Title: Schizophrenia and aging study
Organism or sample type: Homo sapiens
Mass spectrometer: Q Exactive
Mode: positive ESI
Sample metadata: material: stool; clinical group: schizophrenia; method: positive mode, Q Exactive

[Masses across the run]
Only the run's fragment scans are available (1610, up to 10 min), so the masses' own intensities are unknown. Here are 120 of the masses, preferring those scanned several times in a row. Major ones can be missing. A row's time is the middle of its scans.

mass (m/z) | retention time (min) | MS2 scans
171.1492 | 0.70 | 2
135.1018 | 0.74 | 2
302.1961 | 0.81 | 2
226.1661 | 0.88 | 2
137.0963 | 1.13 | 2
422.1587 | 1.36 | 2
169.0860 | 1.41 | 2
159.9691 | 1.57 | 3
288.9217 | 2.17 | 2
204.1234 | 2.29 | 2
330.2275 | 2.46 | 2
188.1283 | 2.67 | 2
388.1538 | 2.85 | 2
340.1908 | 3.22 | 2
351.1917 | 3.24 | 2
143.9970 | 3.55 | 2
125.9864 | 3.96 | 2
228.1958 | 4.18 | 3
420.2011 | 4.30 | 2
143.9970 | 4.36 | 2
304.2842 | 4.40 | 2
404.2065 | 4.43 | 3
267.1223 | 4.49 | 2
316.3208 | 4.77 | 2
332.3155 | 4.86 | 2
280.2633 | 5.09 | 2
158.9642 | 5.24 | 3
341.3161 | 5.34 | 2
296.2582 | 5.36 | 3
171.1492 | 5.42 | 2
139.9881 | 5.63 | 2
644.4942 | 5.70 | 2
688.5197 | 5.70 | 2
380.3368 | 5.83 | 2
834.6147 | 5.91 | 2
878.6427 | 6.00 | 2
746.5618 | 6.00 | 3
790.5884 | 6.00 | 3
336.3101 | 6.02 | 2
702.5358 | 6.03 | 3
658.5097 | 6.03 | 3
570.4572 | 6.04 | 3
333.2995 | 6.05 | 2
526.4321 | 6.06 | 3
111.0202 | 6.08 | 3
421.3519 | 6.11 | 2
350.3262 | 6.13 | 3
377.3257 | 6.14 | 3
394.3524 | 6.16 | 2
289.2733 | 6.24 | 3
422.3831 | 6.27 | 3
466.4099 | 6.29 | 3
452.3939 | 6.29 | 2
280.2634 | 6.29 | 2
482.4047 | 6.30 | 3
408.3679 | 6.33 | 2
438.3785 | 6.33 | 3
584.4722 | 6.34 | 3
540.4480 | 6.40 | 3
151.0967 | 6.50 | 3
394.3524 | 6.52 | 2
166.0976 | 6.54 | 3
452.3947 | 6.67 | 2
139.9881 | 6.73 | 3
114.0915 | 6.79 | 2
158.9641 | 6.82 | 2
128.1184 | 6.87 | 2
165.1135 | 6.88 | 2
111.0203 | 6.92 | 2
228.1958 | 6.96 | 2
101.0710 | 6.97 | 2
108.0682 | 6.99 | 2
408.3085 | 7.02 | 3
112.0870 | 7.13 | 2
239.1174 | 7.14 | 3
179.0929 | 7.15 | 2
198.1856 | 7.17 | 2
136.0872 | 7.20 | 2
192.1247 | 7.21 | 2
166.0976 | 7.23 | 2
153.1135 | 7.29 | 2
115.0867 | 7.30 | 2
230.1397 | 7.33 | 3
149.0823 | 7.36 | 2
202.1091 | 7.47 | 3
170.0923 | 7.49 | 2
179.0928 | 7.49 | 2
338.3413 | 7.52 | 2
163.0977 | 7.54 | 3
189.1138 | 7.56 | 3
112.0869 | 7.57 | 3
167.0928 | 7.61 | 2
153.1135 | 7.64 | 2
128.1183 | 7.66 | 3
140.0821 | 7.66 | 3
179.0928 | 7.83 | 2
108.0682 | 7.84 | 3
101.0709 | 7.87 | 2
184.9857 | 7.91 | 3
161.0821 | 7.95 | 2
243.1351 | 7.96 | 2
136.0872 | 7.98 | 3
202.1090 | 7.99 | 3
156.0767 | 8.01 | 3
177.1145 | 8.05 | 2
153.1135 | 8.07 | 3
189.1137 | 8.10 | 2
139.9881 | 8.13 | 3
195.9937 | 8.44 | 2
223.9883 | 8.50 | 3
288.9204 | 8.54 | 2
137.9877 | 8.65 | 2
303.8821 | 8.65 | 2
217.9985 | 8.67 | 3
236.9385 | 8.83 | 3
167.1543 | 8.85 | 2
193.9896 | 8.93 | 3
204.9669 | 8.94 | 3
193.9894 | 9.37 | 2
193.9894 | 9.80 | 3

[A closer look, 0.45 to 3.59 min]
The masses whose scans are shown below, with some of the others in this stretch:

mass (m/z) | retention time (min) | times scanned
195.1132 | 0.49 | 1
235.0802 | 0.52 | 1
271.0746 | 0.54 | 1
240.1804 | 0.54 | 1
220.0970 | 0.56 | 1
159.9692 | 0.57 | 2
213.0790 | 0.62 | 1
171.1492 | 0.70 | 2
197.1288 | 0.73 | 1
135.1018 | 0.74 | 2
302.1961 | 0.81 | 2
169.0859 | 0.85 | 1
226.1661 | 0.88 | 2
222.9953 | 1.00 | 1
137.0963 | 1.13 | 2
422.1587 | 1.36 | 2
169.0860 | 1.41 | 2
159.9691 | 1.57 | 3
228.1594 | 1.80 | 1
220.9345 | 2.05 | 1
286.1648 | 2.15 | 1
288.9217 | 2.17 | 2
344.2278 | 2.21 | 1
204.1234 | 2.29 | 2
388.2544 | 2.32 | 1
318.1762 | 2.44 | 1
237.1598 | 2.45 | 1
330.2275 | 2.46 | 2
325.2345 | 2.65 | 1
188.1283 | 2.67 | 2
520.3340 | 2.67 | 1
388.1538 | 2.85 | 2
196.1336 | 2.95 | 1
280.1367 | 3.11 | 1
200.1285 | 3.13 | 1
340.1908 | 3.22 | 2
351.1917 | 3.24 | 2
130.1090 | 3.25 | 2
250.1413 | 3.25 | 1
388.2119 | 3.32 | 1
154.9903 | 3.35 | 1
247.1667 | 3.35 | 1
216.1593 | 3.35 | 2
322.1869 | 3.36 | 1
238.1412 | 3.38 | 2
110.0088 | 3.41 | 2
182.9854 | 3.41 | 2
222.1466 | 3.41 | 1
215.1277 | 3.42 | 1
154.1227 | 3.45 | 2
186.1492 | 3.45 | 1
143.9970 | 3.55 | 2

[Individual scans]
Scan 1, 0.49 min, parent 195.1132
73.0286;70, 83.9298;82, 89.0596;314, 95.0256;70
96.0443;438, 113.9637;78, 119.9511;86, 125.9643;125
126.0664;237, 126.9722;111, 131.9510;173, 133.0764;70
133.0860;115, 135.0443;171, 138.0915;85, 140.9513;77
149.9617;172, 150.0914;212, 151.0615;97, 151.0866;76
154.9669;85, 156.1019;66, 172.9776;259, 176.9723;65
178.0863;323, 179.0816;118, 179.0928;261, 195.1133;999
Best ion formula, uncertain: C10H15N2O2+. A better scan would help confirm this.

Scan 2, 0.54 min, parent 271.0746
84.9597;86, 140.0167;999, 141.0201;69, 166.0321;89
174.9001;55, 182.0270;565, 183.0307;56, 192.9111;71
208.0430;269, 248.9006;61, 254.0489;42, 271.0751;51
Ion C11H15N2O4S+, likely [M+H]+ of C11H14N2O4S; structure open. This spectrum alone may not be enough to confirm it.
Peak assignments:
- 140.0167 = C6H6NOS+
- 166.0321 = C8H8NOS+
- 182.0270 = C8H8NO2S+ (C3H7NO2 lost)
- 208.0430 = C10H10NO2S+ (CH5NO2 lost)
- 254.0489 = C11H12NO4S+ (NH3 lost)
- 271.0751 = precursor

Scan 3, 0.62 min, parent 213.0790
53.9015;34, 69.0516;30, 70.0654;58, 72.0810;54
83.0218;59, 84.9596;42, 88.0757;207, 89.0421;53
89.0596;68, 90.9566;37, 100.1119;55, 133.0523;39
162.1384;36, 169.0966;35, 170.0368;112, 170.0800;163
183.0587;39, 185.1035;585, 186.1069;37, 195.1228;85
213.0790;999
By mass alone: 89.0596 C4H9O2+, 72.0810 C4H10N+, 70.0654 C4H8N+. No formula scored well. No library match.

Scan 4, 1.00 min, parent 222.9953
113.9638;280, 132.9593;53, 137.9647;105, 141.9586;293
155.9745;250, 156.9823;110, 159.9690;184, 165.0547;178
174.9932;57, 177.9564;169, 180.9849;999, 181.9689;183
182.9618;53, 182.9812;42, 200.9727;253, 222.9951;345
[M+H]+ of C4H6N4O3S2; best candidate, uncertain: acetazolamide, CC(=O)Nc1nnc(S(N)(=O)=O)s1.
Ranked candidates for C4H6N4O3S2 [M+H]+:
- acetazolamide, CC(=O)Nc1nnc(S(N)(=O)=O)s1: 0.70
- other: 0.30
Peak assignments:
- 113.9638 = C3NO2S+
- 222.9951 = precursor

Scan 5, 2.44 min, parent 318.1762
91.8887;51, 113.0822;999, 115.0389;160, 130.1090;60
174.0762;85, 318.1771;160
By mass alone: 115.0389 C5H7O3+, 113.0822 C4H9N4+. No formula scored well. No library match.

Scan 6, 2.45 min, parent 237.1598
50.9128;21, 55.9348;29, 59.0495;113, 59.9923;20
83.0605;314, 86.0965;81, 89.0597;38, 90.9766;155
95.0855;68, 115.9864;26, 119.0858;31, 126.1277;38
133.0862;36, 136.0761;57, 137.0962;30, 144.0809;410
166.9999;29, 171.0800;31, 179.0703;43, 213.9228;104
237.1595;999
Best ion formula, uncertain: C13H21N2O2+.
Peak assignments:
- 59.0495 = C3H7O+
- 83.0605 = C4H7N2+
- 86.0965 = C5H12N+
- 95.0855 = C7H11+
- 119.0858 = C9H11+
- 126.1277 = C8H16N+
- 136.0761 = C8H10NO+
- 137.0962 = C9H13O+
- 144.0809 = C10H10N+
- 237.1595 = precursor

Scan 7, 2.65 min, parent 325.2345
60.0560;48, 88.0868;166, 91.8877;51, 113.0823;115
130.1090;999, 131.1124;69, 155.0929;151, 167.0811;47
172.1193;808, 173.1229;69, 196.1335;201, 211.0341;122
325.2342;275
Tentative formulas, best first: C15H29N6O2+, score 0.75. The first would be C15H28N6O2 as [M+H]+. Assuming C15H29N6O2+: fragments: 196.1335 C11H18NO2+, 172.1193 C6H14N5O+, 167.0811 C8H11N2O2+, 155.0929 C6H11N4O+, 113.0823 C4H9N4+, 88.0868 C3H10N3+. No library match.

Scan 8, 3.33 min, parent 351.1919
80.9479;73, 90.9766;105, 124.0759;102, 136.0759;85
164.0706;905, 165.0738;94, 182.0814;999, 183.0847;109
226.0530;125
By mass alone: 136.0759 C8H10NO+, 124.0759 C7H10NO+. Tentative formulas, best first: C18H27N2O5+, score 0.13. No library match.

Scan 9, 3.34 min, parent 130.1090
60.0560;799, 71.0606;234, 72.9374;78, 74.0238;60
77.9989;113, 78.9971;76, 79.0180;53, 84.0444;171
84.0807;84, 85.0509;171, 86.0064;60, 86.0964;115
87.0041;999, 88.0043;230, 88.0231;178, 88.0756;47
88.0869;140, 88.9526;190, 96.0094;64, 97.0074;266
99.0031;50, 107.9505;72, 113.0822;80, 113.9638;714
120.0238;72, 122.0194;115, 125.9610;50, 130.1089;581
Ion C4H12N5+, likely [M+H]+ of C4H11N5; structure open. Some main peaks are unassigned, so the spectrum may be mixed.

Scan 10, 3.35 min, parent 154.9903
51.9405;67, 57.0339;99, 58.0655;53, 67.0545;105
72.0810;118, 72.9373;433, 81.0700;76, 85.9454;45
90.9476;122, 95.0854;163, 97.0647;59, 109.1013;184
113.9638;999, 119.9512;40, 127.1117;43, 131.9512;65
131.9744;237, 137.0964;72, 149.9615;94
Reads as iron adduct ion (FeC4H7N2O+).

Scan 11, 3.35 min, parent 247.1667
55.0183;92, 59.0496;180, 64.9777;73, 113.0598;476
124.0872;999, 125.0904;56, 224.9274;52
Best ion formula, uncertain: C12H19N6+. A better scan would help confirm this.
Peak assignments:
- 124.0872 = C6H10N3+

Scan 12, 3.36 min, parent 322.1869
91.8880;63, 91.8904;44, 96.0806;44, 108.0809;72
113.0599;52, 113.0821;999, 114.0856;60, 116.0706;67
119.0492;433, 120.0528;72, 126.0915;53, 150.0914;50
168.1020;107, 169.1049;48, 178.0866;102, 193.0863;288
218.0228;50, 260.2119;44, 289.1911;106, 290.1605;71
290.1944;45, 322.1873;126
Best ion formula, uncertain: C14H28NO7+. A better scan would help confirm this.

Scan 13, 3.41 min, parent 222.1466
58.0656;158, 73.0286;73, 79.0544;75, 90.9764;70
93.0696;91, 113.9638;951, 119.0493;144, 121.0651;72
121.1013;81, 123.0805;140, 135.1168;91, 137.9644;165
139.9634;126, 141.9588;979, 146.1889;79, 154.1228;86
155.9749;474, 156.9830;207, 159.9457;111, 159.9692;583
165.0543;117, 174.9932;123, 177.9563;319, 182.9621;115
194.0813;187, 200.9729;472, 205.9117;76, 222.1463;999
Composition C11H21NNaO2+; not identified further. This ion alone may not settle the call. Some main peaks are unassigned, so the spectrum may be mixed.

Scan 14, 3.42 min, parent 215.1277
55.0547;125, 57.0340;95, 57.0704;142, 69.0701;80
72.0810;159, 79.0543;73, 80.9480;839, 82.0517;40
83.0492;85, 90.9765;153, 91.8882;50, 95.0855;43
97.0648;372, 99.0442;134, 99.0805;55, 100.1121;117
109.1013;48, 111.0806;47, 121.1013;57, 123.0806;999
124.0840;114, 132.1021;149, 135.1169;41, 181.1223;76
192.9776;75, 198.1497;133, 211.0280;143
Ion C11H19O4+, likely [M+H]+ of C11H18O4; structure open. Some main peaks are unassigned, so the spectrum may be mixed.

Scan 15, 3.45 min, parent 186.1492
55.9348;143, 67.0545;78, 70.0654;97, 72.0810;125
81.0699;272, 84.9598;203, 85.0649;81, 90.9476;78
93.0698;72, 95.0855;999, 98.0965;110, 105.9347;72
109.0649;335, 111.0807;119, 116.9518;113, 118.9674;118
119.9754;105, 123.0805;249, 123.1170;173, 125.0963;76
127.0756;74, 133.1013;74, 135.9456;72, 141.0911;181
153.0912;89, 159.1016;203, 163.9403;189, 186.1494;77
Ion C10H20NO2+, likely [M+NH4]+ of C10H16O2; structure open.
Ranked candidates:
- Atagabalin, CC1CC(CN)(CC(=O)O)CC1C as [M+H]+: 0.08
- 3,6-dimethyl-octahydro-1-benzofuran-2-one, CC1CCC2C(C1)OC(=O)C2C as [M+NH4]+: 0.04
- other: 0.88
Peak assignments:
- 67.0545 = C5H7+
- 81.0699 = C6H9+
- 85.0649 = C5H9O+
- 93.0698 = C7H9+
- 95.0855 = C7H11+ (C3H9NO2 lost)
- 109.0649 = C7H9O+
- 111.0807 = C7H11O+ (C3H9NO lost)
- 123.0805 = C8H11O+
- 123.1170 = C9H15+ (CH5NO2 lost)
- 125.0963 = C8H13O+ (C2H7NO lost)
- 127.0756 = C7H11O2+ (C3H9N lost)
- 133.1013 = C10H13+ (2 H2O + NH3 lost)
- 141.0911 = C8H13O2+ (C2H7N lost)
- 186.1494 = precursor

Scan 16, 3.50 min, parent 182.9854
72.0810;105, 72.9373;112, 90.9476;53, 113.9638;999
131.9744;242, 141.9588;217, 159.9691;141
Reads as inorganic or metal-containing ion.

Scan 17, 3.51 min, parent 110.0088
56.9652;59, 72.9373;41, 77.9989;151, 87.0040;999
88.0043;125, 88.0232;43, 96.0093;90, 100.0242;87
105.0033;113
Reads as magnesium adduct ion (MgC3H4NO2+).

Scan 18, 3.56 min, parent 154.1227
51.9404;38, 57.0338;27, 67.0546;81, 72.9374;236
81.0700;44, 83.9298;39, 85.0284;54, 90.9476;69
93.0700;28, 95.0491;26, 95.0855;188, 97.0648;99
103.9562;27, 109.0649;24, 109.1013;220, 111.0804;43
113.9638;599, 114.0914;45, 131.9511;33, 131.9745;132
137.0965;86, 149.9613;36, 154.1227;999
Best ion formula, uncertain: C9H16NO+.

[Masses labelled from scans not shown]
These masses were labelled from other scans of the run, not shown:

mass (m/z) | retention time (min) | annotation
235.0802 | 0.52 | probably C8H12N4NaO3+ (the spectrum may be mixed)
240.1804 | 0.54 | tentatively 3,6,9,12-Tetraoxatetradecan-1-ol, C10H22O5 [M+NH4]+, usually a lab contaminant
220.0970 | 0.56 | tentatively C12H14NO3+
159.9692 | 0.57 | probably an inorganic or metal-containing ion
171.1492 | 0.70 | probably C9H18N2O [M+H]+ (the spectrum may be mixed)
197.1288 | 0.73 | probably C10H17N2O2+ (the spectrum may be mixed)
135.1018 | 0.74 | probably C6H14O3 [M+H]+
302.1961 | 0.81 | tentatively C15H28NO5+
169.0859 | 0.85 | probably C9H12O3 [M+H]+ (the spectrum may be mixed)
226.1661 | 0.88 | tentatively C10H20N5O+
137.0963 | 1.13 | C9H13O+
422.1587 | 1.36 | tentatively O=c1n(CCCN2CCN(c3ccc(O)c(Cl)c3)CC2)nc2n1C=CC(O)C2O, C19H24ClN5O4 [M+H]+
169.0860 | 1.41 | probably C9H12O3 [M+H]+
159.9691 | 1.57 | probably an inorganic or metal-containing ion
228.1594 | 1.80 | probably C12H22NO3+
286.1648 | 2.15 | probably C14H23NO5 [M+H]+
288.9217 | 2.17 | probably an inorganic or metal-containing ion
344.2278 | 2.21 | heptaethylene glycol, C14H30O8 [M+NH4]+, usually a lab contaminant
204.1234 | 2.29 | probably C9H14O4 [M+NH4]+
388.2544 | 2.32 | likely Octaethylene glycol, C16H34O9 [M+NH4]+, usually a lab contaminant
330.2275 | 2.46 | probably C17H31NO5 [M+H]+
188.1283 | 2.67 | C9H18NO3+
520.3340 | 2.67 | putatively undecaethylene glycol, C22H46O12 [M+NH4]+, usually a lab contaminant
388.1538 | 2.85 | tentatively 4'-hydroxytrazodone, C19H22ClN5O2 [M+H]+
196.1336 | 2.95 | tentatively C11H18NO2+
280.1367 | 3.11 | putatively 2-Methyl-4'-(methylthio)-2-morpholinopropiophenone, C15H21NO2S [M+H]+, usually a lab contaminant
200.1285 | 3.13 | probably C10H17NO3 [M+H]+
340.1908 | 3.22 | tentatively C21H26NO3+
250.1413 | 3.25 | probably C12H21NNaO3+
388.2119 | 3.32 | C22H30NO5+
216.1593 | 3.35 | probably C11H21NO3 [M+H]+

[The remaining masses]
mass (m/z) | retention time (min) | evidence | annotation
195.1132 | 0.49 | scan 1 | tentatively C10H15N2O2+
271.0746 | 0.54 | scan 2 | probably C11H14N2O4S [M+H]+
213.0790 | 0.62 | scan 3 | no label
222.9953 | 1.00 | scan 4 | tentatively acetazolamide, C4H6N4O3S2 [M+H]+
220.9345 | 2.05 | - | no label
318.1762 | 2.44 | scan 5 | no label
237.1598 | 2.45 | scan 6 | tentatively C13H21N2O2+
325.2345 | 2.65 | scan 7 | no label
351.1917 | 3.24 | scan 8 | no label
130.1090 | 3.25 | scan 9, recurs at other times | probably C4H11N5 [M+H]+ (the spectrum may be mixed) (perhaps background, or a peak's tail)
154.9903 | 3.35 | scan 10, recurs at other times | probably an iron adduct ion (perhaps background, or a peak's tail)
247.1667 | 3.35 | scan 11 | tentatively C12H19N6+
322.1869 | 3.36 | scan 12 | tentatively C14H28NO7+
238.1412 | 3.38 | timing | probably [M+Na]+ of the molecule that gives 216.1593 (C11H21NO3)
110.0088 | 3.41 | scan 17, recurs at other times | probably a magnesium adduct ion (perhaps background, or a peak's tail)
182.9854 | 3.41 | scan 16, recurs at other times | probably an inorganic or metal-containing ion (perhaps background, or a peak's tail)
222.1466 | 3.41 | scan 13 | probably C11H21NNaO2+ (the spectrum may be mixed)
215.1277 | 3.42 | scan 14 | probably C11H18O4 [M+H]+ (the spectrum may be mixed)
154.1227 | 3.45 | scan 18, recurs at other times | tentatively C9H16NO+ (perhaps background, or a peak's tail)
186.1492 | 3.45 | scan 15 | probably C10H16O2 [M+NH4]+
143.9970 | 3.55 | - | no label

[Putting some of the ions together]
- At 3.35 min, 2 masses probably come from one molecule, C11H21NO3: 216.1593 [M+H]+ and 238.1412 [M+Na]+.